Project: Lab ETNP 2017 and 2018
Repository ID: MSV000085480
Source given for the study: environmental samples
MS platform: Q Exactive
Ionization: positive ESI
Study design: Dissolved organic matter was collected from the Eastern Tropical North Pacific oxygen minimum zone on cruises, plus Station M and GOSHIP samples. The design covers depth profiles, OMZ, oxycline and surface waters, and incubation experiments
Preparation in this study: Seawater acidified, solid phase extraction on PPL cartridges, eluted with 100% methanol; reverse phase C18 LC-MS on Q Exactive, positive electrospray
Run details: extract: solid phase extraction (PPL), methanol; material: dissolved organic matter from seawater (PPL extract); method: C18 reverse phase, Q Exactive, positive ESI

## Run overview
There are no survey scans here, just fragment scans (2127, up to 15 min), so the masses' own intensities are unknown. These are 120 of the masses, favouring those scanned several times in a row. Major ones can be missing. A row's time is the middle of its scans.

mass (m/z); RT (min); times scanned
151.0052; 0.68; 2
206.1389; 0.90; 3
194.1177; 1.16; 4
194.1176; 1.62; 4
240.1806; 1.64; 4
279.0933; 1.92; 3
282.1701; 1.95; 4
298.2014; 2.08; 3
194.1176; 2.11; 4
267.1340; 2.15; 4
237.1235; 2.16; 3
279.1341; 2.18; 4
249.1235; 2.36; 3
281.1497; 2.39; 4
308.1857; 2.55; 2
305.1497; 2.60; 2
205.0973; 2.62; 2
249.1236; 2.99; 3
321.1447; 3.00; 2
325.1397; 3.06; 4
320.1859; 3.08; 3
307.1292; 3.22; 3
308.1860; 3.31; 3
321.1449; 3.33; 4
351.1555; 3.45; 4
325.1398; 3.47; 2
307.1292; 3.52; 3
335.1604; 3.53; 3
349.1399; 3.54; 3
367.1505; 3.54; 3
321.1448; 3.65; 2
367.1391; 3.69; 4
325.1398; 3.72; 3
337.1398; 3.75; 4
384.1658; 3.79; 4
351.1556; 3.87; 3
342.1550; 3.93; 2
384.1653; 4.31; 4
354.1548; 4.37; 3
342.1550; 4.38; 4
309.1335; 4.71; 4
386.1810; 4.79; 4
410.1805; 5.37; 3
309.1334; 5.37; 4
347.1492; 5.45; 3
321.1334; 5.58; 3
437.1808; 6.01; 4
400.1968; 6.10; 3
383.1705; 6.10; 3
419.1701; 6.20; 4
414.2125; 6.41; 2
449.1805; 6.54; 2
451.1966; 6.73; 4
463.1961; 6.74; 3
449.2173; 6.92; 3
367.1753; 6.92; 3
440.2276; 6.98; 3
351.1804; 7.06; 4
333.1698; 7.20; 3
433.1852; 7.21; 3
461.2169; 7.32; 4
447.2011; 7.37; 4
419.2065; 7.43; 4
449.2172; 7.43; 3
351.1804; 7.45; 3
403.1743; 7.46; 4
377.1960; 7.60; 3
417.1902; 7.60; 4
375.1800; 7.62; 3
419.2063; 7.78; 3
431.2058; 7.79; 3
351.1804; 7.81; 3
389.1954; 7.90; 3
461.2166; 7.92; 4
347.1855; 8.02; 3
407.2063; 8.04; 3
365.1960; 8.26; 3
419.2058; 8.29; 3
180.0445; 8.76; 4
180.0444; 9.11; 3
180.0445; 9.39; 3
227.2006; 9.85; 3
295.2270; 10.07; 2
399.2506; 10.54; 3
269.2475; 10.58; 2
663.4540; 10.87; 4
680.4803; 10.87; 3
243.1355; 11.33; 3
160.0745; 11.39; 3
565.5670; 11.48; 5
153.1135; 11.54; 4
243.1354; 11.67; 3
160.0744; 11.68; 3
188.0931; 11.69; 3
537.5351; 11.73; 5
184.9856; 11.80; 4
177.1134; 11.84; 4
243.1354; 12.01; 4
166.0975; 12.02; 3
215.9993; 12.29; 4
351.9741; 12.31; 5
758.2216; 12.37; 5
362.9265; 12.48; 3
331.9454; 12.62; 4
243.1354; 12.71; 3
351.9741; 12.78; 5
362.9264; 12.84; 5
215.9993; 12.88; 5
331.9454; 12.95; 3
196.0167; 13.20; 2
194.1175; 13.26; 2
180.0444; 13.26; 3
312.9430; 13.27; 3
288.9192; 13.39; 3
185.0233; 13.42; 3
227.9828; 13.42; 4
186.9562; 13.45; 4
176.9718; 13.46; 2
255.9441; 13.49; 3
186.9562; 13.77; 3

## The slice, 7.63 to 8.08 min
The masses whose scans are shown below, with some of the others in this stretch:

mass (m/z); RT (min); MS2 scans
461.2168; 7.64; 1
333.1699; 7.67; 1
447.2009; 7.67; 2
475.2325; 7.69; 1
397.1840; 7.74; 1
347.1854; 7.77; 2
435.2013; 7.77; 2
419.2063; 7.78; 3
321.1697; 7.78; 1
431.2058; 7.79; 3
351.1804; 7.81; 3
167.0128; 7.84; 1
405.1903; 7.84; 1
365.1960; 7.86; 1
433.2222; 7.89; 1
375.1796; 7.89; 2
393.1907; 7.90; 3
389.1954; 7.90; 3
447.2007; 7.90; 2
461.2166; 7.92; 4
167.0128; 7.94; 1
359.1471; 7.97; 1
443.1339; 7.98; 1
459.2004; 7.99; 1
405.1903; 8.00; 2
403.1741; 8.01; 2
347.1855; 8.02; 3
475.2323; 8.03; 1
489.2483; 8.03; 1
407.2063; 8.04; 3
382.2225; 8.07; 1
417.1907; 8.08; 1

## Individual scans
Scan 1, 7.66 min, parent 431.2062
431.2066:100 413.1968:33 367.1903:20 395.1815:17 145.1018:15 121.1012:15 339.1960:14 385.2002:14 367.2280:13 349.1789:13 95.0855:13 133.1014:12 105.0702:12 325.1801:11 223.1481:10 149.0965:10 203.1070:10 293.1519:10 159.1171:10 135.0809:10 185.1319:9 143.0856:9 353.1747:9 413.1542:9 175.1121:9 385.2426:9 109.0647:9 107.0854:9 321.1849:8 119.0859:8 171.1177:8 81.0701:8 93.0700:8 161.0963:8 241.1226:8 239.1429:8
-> Likely formula C24H30O7 ([M+H]+, ion C24H31O7+). Estimated probability 0.83.
Fragment ions: m/z 431.2066 C24H31O7+ (precursor); m/z 413.1968 C24H29O6+ (H2O lost); m/z 385.2002 C23H29O5+ (CH2O2 lost); m/z 367.1903 C23H27O4+ (CH2O2 + H2O lost); m/z 353.1747 C22H25O4+ (C2H6O3 lost); m/z 349.1789 C23H25O3+; m/z 339.1960 C22H27O3+ (C2H4O4 lost); m/z 325.1801 C21H25O3+ (C3H6O4 lost); m/z 321.1849 C22H25O2+ (C2H6O5 lost); m/z 241.1226 C16H17O2+ (C8H14O5 lost); m/z 239.1429 C17H19O+ (C7H12O6 lost); m/z 223.1481 C17H19+; m/z 203.1070 C13H15O2+; m/z 185.1319 C14H17+; m/z 175.1121 C12H15O+; m/z 171.1177 C13H15+; m/z 161.0963 C11H13O+; m/z 159.1171 C12H15+; m/z 149.0965 C10H13O+; m/z 145.1018 C11H13+; m/z 143.0856 C11H11+; m/z 135.0809 C9H11O+; m/z 133.1014 C10H13+; m/z 121.1012 C9H13+; m/z 119.0859 C9H11+; m/z 109.0647 C7H9O+; m/z 107.0854 C8H11+; m/z 105.0702 C8H9+; m/z 95.0855 C7H11+; m/z 93.0700 C7H9+; m/z 81.0701 C6H9+
Chance of each structure for C24H30O7 [M+H]+: Terretonin C, C=C1CC2(O)C3(C)CCC(=O)C(C)(C)C3=C(O)C(=O)C2(C)C2C(=O)OC(C)C(=O)C12C 0.09; CC1OC2OC(=O)C3(C)CC4=C(CO)C5=C(CCC4(C)C(C1=O)C23)C(C)(C)OC(=O)C5 0.06; CC1OC2OC(=O)C3(C)CC4C(C)C5=C(CC(=O)C4(C)C(C1=O)C23)C(C)(C)OC(=O)C5 (in silico) 0.05; something else 0.80

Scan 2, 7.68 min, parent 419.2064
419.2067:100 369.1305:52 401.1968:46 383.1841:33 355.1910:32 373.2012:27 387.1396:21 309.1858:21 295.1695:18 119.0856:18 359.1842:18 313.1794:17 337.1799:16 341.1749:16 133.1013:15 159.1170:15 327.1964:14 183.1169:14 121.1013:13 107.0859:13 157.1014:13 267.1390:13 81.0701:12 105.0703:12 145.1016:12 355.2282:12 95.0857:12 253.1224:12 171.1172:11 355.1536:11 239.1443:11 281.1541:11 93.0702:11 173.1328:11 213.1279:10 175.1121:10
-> The ion is C23H31O7+. Estimated probability 0.96.
Fragment ions: m/z 419.2067 C23H31O7+ (precursor); m/z 401.1968 C23H29O6+ (H2O lost); m/z 373.2012 C22H29O5+ (CH2O2 lost); m/z 355.1910 C22H27O4+ (CH2O2 + H2O lost); m/z 355.1536 C21H23O5+; m/z 341.1749 C21H25O4+ (C2H6O3 lost); m/z 337.1799 C22H25O3+; m/z 327.1964 C21H27O3+ (C2H4O4 lost); m/z 313.1794 C20H25O3+ (C3H6O4 lost); m/z 309.1858 C21H25O2+ (C2H6O5 lost); m/z 295.1695 C20H23O2+ (C3H8O5 lost); m/z 281.1541 C19H21O2+ (C4H10O5 lost); m/z 267.1390 C18H19O2+ (C5H12O5 lost); m/z 253.1224 C17H17O2+ (C6H14O5 lost); m/z 213.1279 C15H17O+; m/z 183.1169 C14H15+; m/z 175.1121 C12H15O+; m/z 173.1328 C13H17+; m/z 171.1172 C13H15+; m/z 159.1170 C12H15+; m/z 157.1014 C12H13+; m/z 145.1016 C11H13+; m/z 133.1013 C10H13+; m/z 121.1013 C9H13+; m/z 119.0856 C9H11+; m/z 107.0859 C8H11+; m/z 105.0703 C8H9+; m/z 95.0857 C7H11+; m/z 93.0702 C7H9+; m/z 81.0701 C6H9+

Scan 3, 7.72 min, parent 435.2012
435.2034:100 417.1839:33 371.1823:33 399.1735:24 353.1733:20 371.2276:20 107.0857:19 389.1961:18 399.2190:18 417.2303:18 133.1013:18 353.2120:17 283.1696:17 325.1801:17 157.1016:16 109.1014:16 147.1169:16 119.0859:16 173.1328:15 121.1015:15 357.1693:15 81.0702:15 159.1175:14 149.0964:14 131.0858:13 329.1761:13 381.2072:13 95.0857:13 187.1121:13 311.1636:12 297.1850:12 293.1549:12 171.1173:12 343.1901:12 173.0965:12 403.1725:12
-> The ion is C23H31O8+. Estimated probability 0.99.
Fragment ions: m/z 435.2034 C23H31O8+ (precursor); m/z 389.1961 C22H29O6+ (CH2O2 lost); m/z 357.1693 C21H25O5+ (C2H6O3 lost); m/z 343.1901 C21H27O4+ (C2H4O4 lost); m/z 329.1761 C20H25O4+ (C3H6O4 lost); m/z 325.1801 C21H25O3+ (C2H6O5 lost); m/z 311.1636 C20H23O3+ (C3H8O5 lost); m/z 297.1850 C20H25O2+ (C3H6O6 lost); m/z 283.1696 C19H23O2+ (C4H8O6 lost); m/z 187.1121 C13H15O+; m/z 173.1328 C13H17+; m/z 173.0965 C12H13O+; m/z 171.1173 C13H15+; m/z 159.1175 C12H15+; m/z 157.1016 C12H13+; m/z 149.0964 C10H13O+; m/z 147.1169 C11H15+; m/z 133.1013 C10H13+; m/z 131.0858 C10H11+; m/z 121.1015 C9H13+; m/z 119.0859 C9H11+; m/z 109.1014 C8H13+; m/z 107.0857 C8H11+; m/z 95.0857 C7H11+; m/z 81.0702 C6H9+

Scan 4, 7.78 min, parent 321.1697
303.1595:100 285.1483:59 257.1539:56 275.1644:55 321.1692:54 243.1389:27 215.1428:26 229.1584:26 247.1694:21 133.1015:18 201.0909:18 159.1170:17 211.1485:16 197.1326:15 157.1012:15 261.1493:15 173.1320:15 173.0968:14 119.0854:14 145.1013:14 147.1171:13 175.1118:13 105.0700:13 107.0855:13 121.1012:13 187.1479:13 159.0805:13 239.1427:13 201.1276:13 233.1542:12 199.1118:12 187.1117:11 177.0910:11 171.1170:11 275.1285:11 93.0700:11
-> The ion is C18H25O5+. Estimated probability 1.00.
Fragment ions: m/z 321.1692 C18H25O5+ (precursor); m/z 303.1595 C18H23O4+ (H2O lost); m/z 285.1483 C18H21O3+ (2 H2O lost); m/z 275.1644 C17H23O3+ (CH2O2 lost); m/z 275.1285 C16H19O4+ (C2H6O lost); m/z 261.1493 C16H21O3+ (C2H4O2 lost); m/z 257.1539 C17H21O2+ (CH2O2 + H2O lost); m/z 247.1694 C16H23O2+ (C2H2O3 lost); m/z 243.1389 C16H19O2+ (C2H6O3 lost); m/z 239.1427 C17H19O+; m/z 233.1542 C15H21O2+ (C3H4O3 lost); m/z 229.1584 C16H21O+ (C2H4O4 lost); m/z 215.1428 C15H19O+ (C3H6O4 lost); m/z 211.1485 C16H19+ (C2H6O5 lost); m/z 201.1276 C14H17O+ (C4H8O4 lost); m/z 201.0909 C13H13O2+ (C5H12O3 lost); m/z 199.1118 C14H15O+ (C4H10O4 lost); m/z 197.1326 C15H17+ (C3H8O5 lost); m/z 187.1479 C14H19+ (C4H6O5 lost); m/z 187.1117 C13H15O+ (C5H10O4 lost); m/z 177.0910 C11H13O2+ (C7H12O3 lost); m/z 175.1118 C12H15O+ (C6H10O4 lost); m/z 173.1320 C13H17+ (C5H8O5 lost); m/z 173.0968 C12H13O+ (C6H12O4 lost); m/z 171.1170 C13H15+ (C5H10O5 lost); m/z 159.1170 C12H15+ (C6H10O5 lost); m/z 159.0805 C11H11O+ (C7H14O4 lost); m/z 157.1012 C12H13+ (C6H12O5 lost); m/z 147.1171 C11H15+ (C7H10O5 lost); m/z 145.1013 C11H13+ (C7H12O5 lost); m/z 133.1015 C10H13+ (C8H12O5 lost); m/z 121.1012 C9H13+; m/z 119.0854 C9H11+; m/z 107.0855 C8H11+; m/z 105.0700 C8H9+; m/z 93.0700 C7H9+

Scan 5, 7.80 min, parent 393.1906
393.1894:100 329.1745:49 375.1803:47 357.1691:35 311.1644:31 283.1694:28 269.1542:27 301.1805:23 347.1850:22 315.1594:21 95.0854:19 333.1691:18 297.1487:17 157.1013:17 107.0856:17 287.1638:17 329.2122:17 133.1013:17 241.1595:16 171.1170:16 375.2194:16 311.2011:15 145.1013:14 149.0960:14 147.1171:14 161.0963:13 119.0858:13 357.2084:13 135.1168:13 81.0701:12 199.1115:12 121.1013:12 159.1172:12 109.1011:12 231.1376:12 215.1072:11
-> Likely formula C21H28O7 ([M+H]+, ion C21H29O7+). Estimated probability 0.84.
Fragment ions: m/z 393.1894 C21H29O7+ (precursor); m/z 375.1803 C21H27O6+ (H2O lost); m/z 357.1691 C21H25O5+ (2 H2O lost); m/z 347.1850 C20H27O5+ (CH2O2 lost); m/z 333.1691 C19H25O5+ (C2H4O2 lost); m/z 329.1745 C20H25O4+ (CH2O2 + H2O lost); m/z 315.1594 C19H23O4+ (C2H6O3 lost); m/z 311.1644 C20H23O3+; m/z 301.1805 C19H25O3+ (C2H4O4 lost); m/z 297.1487 C19H21O3+; m/z 287.1638 C18H23O3+ (C3H6O4 lost); m/z 283.1694 C19H23O2+ (C2H6O5 lost); m/z 269.1542 C18H21O2+ (C3H8O5 lost); m/z 241.1595 C17H21O+ (C4H8O6 lost); m/z 231.1376 C15H19O2+ (C6H10O5 lost); m/z 215.1072 C14H15O2+ (C7H14O5 lost); m/z 199.1115 C14H15O+ (C7H14O6 lost); m/z 171.1170 C13H15+; m/z 161.0963 C11H13O+; m/z 159.1172 C12H15+; m/z 157.1013 C12H13+; m/z 149.0960 C10H13O+; m/z 147.1171 C11H15+; m/z 145.1013 C11H13+; m/z 135.1168 C10H15+; m/z 133.1013 C10H13+; m/z 121.1013 C9H13+; m/z 119.0858 C9H11+; m/z 109.1011 C8H13+; m/z 107.0856 C8H11+; m/z 95.0854 C7H11+; m/z 81.0701 C6H9+

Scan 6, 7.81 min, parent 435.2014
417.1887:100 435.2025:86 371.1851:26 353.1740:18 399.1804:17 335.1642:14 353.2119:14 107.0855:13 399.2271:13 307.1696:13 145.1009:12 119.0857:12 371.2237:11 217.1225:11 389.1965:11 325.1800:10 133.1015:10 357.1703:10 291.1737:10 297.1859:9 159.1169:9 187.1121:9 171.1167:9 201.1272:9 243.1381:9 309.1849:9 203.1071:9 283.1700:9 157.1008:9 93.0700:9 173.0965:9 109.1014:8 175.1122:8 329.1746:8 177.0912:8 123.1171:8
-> Likely formula C23H30O8 ([M+H]+, ion C23H31O8+). Estimated probability 0.71.
Fragment ions: m/z 435.2025 C23H31O8+ (precursor); m/z 399.1804 C23H27O6+ (2 H2O lost); m/z 389.1965 C22H29O6+ (CH2O2 lost); m/z 371.1851 C22H27O5+ (CH2O2 + H2O lost); m/z 357.1703 C21H25O5+ (C2H6O3 lost); m/z 353.1740 C22H25O4+; m/z 335.1642 C22H23O3+; m/z 329.1746 C20H25O4+ (C3H6O4 lost); m/z 325.1800 C21H25O3+ (C2H6O5 lost); m/z 309.1849 C21H25O2+ (C2H6O6 lost); m/z 307.1696 C21H23O2+; m/z 297.1859 C20H25O2+ (C3H6O6 lost); m/z 291.1737 C21H23O+; m/z 283.1700 C19H23O2+ (C4H8O6 lost); m/z 243.1381 C16H19O2+ (C7H12O6 lost); m/z 217.1225 C14H17O2+; m/z 203.1071 C13H15O2+; m/z 201.1272 C14H17O+; m/z 187.1121 C13H15O+; m/z 177.0912 C11H13O2+; m/z 175.1122 C12H15O+; m/z 173.0965 C12H13O+; m/z 171.1167 C13H15+; m/z 159.1169 C12H15+; m/z 157.1008 C12H13+; m/z 145.1009 C11H13+; m/z 133.1015 C10H13+; m/z 123.1171 C9H15+; m/z 119.0857 C9H11+; m/z 109.1014 C8H13+; m/z 107.0855 C8H11+; m/z 93.0700 C7H9+

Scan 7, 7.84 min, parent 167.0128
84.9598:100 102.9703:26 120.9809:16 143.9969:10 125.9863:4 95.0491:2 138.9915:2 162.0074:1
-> Likely inorganic or metal-containing ion. Estimated probability 0.80.

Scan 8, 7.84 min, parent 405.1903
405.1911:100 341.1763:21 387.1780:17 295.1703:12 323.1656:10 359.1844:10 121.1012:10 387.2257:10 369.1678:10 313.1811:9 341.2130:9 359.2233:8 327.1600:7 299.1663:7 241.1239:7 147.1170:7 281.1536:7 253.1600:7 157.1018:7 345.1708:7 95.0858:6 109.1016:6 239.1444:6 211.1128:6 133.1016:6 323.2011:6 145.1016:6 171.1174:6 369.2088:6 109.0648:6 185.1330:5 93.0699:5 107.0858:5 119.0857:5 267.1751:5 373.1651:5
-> Likely formula C22H28O7 ([M+H]+, ion C22H29O7+). Estimated probability 0.87.
Fragment ions: m/z 405.1911 C22H29O7+ (precursor); m/z 373.1651 C21H25O6+ (CH4O lost); m/z 359.1844 C21H27O5+ (CH2O2 lost); m/z 345.1708 C20H25O5+ (C2H4O2 lost); m/z 327.1600 C20H23O4+ (C2H6O3 lost); m/z 313.1811 C20H25O3+ (C2H4O4 lost); m/z 295.1703 C20H23O2+ (C2H6O5 lost); m/z 281.1536 C19H21O2+ (C3H8O5 lost); m/z 267.1751 C19H23O+ (C3H6O6 lost); m/z 211.1128 C15H15O+ (C7H14O6 lost); m/z 185.1330 C14H17+; m/z 171.1174 C13H15+; m/z 157.1018 C12H13+; m/z 147.1170 C11H15+; m/z 145.1016 C11H13+; m/z 133.1016 C10H13+; m/z 121.1012 C9H13+; m/z 119.0857 C9H11+; m/z 109.1016 C8H13+; m/z 109.0648 C7H9O+; m/z 107.0858 C8H11+; m/z 95.0858 C7H11+; m/z 93.0699 C7H9+

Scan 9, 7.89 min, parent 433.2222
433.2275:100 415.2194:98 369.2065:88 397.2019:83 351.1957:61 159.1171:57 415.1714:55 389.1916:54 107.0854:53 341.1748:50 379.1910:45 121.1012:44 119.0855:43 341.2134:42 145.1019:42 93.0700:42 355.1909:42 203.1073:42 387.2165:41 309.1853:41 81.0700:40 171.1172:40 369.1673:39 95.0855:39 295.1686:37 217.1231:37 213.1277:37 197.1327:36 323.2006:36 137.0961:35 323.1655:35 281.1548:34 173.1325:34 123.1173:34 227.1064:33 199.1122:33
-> Likely formula C24H32O7 ([M+H]+, ion C24H33O7+). A better scan would help confirm this. Estimated probability 0.80.
Fragment ions: m/z 433.2275 C24H33O7+ (precursor); m/z 397.2019 C24H29O5+ (2 H2O lost); m/z 387.2165 C23H31O5+ (CH2O2 lost); m/z 379.1910 C24H27O4+ (3 H2O lost); m/z 369.2065 C23H29O4+ (CH2O2 + H2O lost); m/z 355.1909 C22H27O4+ (C2H6O3 lost); m/z 351.1957 C23H27O3+; m/z 341.1748 C21H25O4+ (C3H8O3 lost); m/z 323.2006 C22H27O2+ (C2H6O5 lost); m/z 323.1655 C21H23O3+; m/z 309.1853 C21H25O2+ (C3H8O5 lost); m/z 295.1686 C20H23O2+ (C4H10O5 lost); m/z 281.1548 C19H21O2+ (C5H12O5 lost); m/z 227.1064 C15H15O2+; m/z 217.1231 C14H17O2+; m/z 213.1277 C15H17O+; m/z 203.1073 C13H15O2+; m/z 199.1122 C14H15O+; m/z 197.1327 C15H17+; m/z 173.1325 C13H17+; m/z 171.1172 C13H15+; m/z 159.1171 C12H15+; m/z 145.1019 C11H13+; m/z 137.0961 C9H13O+; m/z 123.1173 C9H15+; m/z 121.1012 C9H13+; m/z 119.0855 C9H11+; m/z 107.0854 C8H11+; m/z 95.0855 C7H11+; m/z 93.0700 C7H9+; m/z 81.0700 C6H9+

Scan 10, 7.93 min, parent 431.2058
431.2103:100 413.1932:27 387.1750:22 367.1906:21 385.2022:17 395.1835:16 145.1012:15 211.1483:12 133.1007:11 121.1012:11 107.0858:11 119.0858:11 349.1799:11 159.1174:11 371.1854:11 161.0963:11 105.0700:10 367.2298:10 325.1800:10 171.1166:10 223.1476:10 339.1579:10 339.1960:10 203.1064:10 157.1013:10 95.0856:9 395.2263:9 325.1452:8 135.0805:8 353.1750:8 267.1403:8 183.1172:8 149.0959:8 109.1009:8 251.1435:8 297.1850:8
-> Best ion formula, uncertain: C24H31O7+. Estimated probability 0.77.
Fragment ions: m/z 431.2103 C24H31O7+ (precursor); m/z 385.2022 C23H29O5+ (CH2O2 lost); m/z 371.1854 C22H27O5+ (C2H4O2 lost); m/z 367.1906 C23H27O4+ (CH2O2 + H2O lost); m/z 353.1750 C22H25O4+ (C2H6O3 lost); m/z 349.1799 C23H25O3+; m/z 339.1960 C22H27O3+ (C2H4O4 lost); m/z 325.1800 C21H25O3+ (C3H6O4 lost); m/z 297.1850 C20H25O2+ (C4H6O5 lost); m/z 251.1435 C18H19O+ (C6H12O6 lost); m/z 223.1476 C17H19+; m/z 211.1483 C16H19+; m/z 203.1064 C13H15O2+; m/z 183.1172 C14H15+; m/z 171.1166 C13H15+; m/z 161.0963 C11H13O+; m/z 159.1174 C12H15+; m/z 157.1013 C12H13+; m/z 149.0959 C10H13O+; m/z 145.1012 C11H13+; m/z 135.0805 C9H11O+; m/z 133.1007 C10H13+; m/z 121.1012 C9H13+; m/z 119.0858 C9H11+; m/z 109.1009 C8H13+; m/z 107.0858 C8H11+; m/z 105.0700 C8H9+; m/z 95.0856 C7H11+

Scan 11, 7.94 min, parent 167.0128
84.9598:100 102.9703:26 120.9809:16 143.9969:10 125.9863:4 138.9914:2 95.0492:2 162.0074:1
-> Likely inorganic or metal-containing ion. Estimated probability 0.80.

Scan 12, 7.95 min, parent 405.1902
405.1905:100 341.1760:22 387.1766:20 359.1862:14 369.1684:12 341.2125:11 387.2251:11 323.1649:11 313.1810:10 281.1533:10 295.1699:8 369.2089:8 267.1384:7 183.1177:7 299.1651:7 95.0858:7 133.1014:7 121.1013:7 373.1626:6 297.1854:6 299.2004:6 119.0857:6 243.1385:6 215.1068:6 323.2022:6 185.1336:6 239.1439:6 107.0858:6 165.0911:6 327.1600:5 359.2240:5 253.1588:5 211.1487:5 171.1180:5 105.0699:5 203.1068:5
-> Likely formula C22H28O7 ([M+H]+, ion C22H29O7+). Estimated probability 0.86.
Fragment ions: m/z 405.1905 C22H29O7+ (precursor); m/z 359.1862 C21H27O5+ (CH2O2 lost); m/z 341.1760 C21H25O4+ (CH2O2 + H2O lost); m/z 327.1600 C20H23O4+ (C2H6O3 lost); m/z 323.1649 C21H23O3+; m/z 313.1810 C20H25O3+ (C2H4O4 lost); m/z 299.2004 C20H27O2+ (C2H2O5 lost); m/z 299.1651 C19H23O3+ (C3H6O4 lost); m/z 297.1854 C20H25O2+ (C2H4O5 lost); m/z 295.1699 C20H23O2+ (C2H6O5 lost); m/z 281.1533 C19H21O2+ (C3H8O5 lost); m/z 267.1384 C18H19O2+ (C4H10O5 lost); m/z 253.1588 C18H21O+ (C4H8O6 lost); m/z 243.1385 C16H19O2+ (C6H10O5 lost); m/z 239.1439 C17H19O+ (C5H10O6 lost); m/z 215.1068 C14H15O2+ (C8H14O5 lost); m/z 211.1487 C16H19+ (C6H10O7 lost); m/z 203.1068 C13H15O2+; m/z 183.1177 C14H15+; m/z 171.1180 C13H15+; m/z 165.0911 C10H13O2+; m/z 133.1014 C10H13+; m/z 121.1013 C9H13+; m/z 119.0857 C9H11+; m/z 107.0858 C8H11+; m/z 105.0699 C8H9+; m/z 95.0858 C7H11+

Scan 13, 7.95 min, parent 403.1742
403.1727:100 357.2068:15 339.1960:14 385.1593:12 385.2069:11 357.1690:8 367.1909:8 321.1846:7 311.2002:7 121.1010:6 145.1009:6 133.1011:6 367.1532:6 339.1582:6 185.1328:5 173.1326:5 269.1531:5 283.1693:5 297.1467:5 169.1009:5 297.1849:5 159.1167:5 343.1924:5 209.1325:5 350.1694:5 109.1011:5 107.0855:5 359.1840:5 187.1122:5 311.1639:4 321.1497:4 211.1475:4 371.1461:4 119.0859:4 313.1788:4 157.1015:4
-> Mass differences fit 2 H2O to 367.1532, CO2 to 359.1840, CH2O2 to 357.1690, CH2O2 + H2O to 339.1582. Fragments with one fitting formula: 173.1326 C13H17+, 169.1009 C13H13+, 159.1167 C12H15+, 157.1015 C12H13+, 145.1009 C11H13+, 133.1011 C10H13+, 121.1010 C9H13+, 119.0859 C9H11+, 109.1011 C8H13+, 107.0855 C8H11+.

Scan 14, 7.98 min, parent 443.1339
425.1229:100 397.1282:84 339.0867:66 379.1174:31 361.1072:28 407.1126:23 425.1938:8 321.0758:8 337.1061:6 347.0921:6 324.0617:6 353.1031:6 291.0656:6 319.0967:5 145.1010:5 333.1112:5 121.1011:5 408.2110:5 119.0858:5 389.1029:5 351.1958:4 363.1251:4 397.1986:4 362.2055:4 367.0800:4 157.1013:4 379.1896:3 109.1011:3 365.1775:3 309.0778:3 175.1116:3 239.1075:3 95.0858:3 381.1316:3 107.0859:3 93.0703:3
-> The ion is C23H23O9+. Estimated probability 1.00.
Fragment ions: m/z 425.1229 C23H21O8+ (H2O lost); m/z 407.1126 C23H19O7+ (2 H2O lost); m/z 397.1282 C22H21O7+ (CH2O2 lost); m/z 389.1029 C23H17O6+ (3 H2O lost); m/z 379.1174 C22H19O6+ (CH2O2 + H2O lost); m/z 361.1072 C22H17O5+; m/z 353.1031 C20H17O6+ (C3H6O3 lost); m/z 347.0921 C21H15O5+; m/z 339.0867 C19H15O6+ (C4H8O3 lost); m/z 337.1061 C20H17O5+ (C3H6O4 lost); m/z 321.0758 C19H13O5+ (C4H10O4 lost); m/z 319.0967 C20H15O4+ (C3H8O5 lost); m/z 291.0656 C18H11O4+ (C5H12O5 lost); m/z 145.1010 C11H13+; m/z 121.1011 C9H13+; m/z 119.0858 C9H11+

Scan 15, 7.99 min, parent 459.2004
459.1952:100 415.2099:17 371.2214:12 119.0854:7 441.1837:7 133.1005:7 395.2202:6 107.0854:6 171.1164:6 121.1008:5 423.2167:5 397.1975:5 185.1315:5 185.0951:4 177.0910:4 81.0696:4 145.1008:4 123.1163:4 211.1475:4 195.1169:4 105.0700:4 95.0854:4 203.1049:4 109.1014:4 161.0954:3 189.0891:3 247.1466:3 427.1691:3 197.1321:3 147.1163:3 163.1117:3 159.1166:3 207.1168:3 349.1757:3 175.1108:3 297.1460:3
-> Mass differences fit CO2 to 415.2099. Fragments with one fitting formula: 171.1164 C13H15+, 163.1117 C11H15O+, 159.1166 C12H15+, 145.1008 C11H13+, 121.1008 C9H13+, 119.0854 C9H11+, 109.1014 C8H13+, 107.0854 C8H11+, 105.0700 C8H9+, 95.0854 C7H11+, 81.0696 C6H9+.

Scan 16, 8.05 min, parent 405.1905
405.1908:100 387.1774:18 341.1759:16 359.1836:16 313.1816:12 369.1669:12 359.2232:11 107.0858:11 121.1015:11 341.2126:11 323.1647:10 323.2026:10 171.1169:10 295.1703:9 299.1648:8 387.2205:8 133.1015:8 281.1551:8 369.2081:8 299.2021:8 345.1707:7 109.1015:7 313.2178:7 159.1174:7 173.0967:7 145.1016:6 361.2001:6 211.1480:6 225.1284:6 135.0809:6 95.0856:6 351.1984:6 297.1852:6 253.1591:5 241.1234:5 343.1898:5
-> Likely formula C22H28O7 ([M+H]+, ion C22H29O7+). Estimated probability 0.86.
Fragment ions: m/z 405.1908 C22H29O7+ (precursor); m/z 361.2001 C21H29O5+ (CO2 lost); m/z 345.1707 C20H25O5+ (C2H4O2 lost); m/z 343.1898 C21H27O4+ (CH2O3 lost); m/z 341.1759 C21H25O4+ (CH2O2 + H2O lost); m/z 323.1647 C21H23O3+; m/z 299.1648 C19H23O3+ (C3H6O4 lost); m/z 297.1852 C20H25O2+ (C2H4O5 lost); m/z 295.1703 C20H23O2+ (C2H6O5 lost); m/z 253.1591 C18H21O+ (C4H8O6 lost); m/z 241.1234 C16H17O2+ (C6H12O5 lost); m/z 225.1284 C16H17O+ (C6H12O6 lost); m/z 211.1480 C16H19+ (C6H10O7 lost); m/z 173.0967 C12H13O+; m/z 171.1169 C13H15+; m/z 159.1174 C12H15+; m/z 145.1016 C11H13+; m/z 135.0809 C9H11O+; m/z 133.1015 C10H13+; m/z 121.1015 C9H13+; m/z 109.1015 C8H13+; m/z 107.0858 C8H11+; m/z 95.0856 C7H11+

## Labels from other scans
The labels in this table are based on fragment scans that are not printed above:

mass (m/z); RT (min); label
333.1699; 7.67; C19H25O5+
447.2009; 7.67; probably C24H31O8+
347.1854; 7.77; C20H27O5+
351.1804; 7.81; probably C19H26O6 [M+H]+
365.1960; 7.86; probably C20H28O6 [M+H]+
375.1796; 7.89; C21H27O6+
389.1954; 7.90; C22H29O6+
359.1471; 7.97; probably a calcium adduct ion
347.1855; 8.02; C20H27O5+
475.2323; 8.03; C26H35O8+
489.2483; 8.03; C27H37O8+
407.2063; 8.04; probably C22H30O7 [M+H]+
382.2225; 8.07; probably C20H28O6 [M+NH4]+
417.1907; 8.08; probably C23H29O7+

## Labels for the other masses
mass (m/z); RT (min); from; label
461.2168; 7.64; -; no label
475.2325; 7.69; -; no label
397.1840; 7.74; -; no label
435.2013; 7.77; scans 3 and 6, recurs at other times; probably C23H30O8 [M+H]+ (perhaps background, or a peak's tail)
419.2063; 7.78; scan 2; C23H31O7+
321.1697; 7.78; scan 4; C18H25O5+
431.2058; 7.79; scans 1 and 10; probably C24H30O7 [M+H]+
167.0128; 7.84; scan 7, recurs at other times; probably an inorganic or metal-containing ion (perhaps background, or a peak's tail)
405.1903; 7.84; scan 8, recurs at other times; probably C22H28O7 [M+H]+ (perhaps background, or a peak's tail)
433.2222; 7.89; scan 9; probably C24H32O7 [M+H]+
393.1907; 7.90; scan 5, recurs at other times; probably C21H28O7 [M+H]+ (perhaps background, or a peak's tail)
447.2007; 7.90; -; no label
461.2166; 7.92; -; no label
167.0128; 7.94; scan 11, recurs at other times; probably an inorganic or metal-containing ion (perhaps background, or a peak's tail)
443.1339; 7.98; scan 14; C23H23O9+
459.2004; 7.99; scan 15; no label
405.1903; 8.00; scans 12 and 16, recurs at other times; probably C22H28O7 [M+H]+ (perhaps background, or a peak's tail)
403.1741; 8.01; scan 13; no label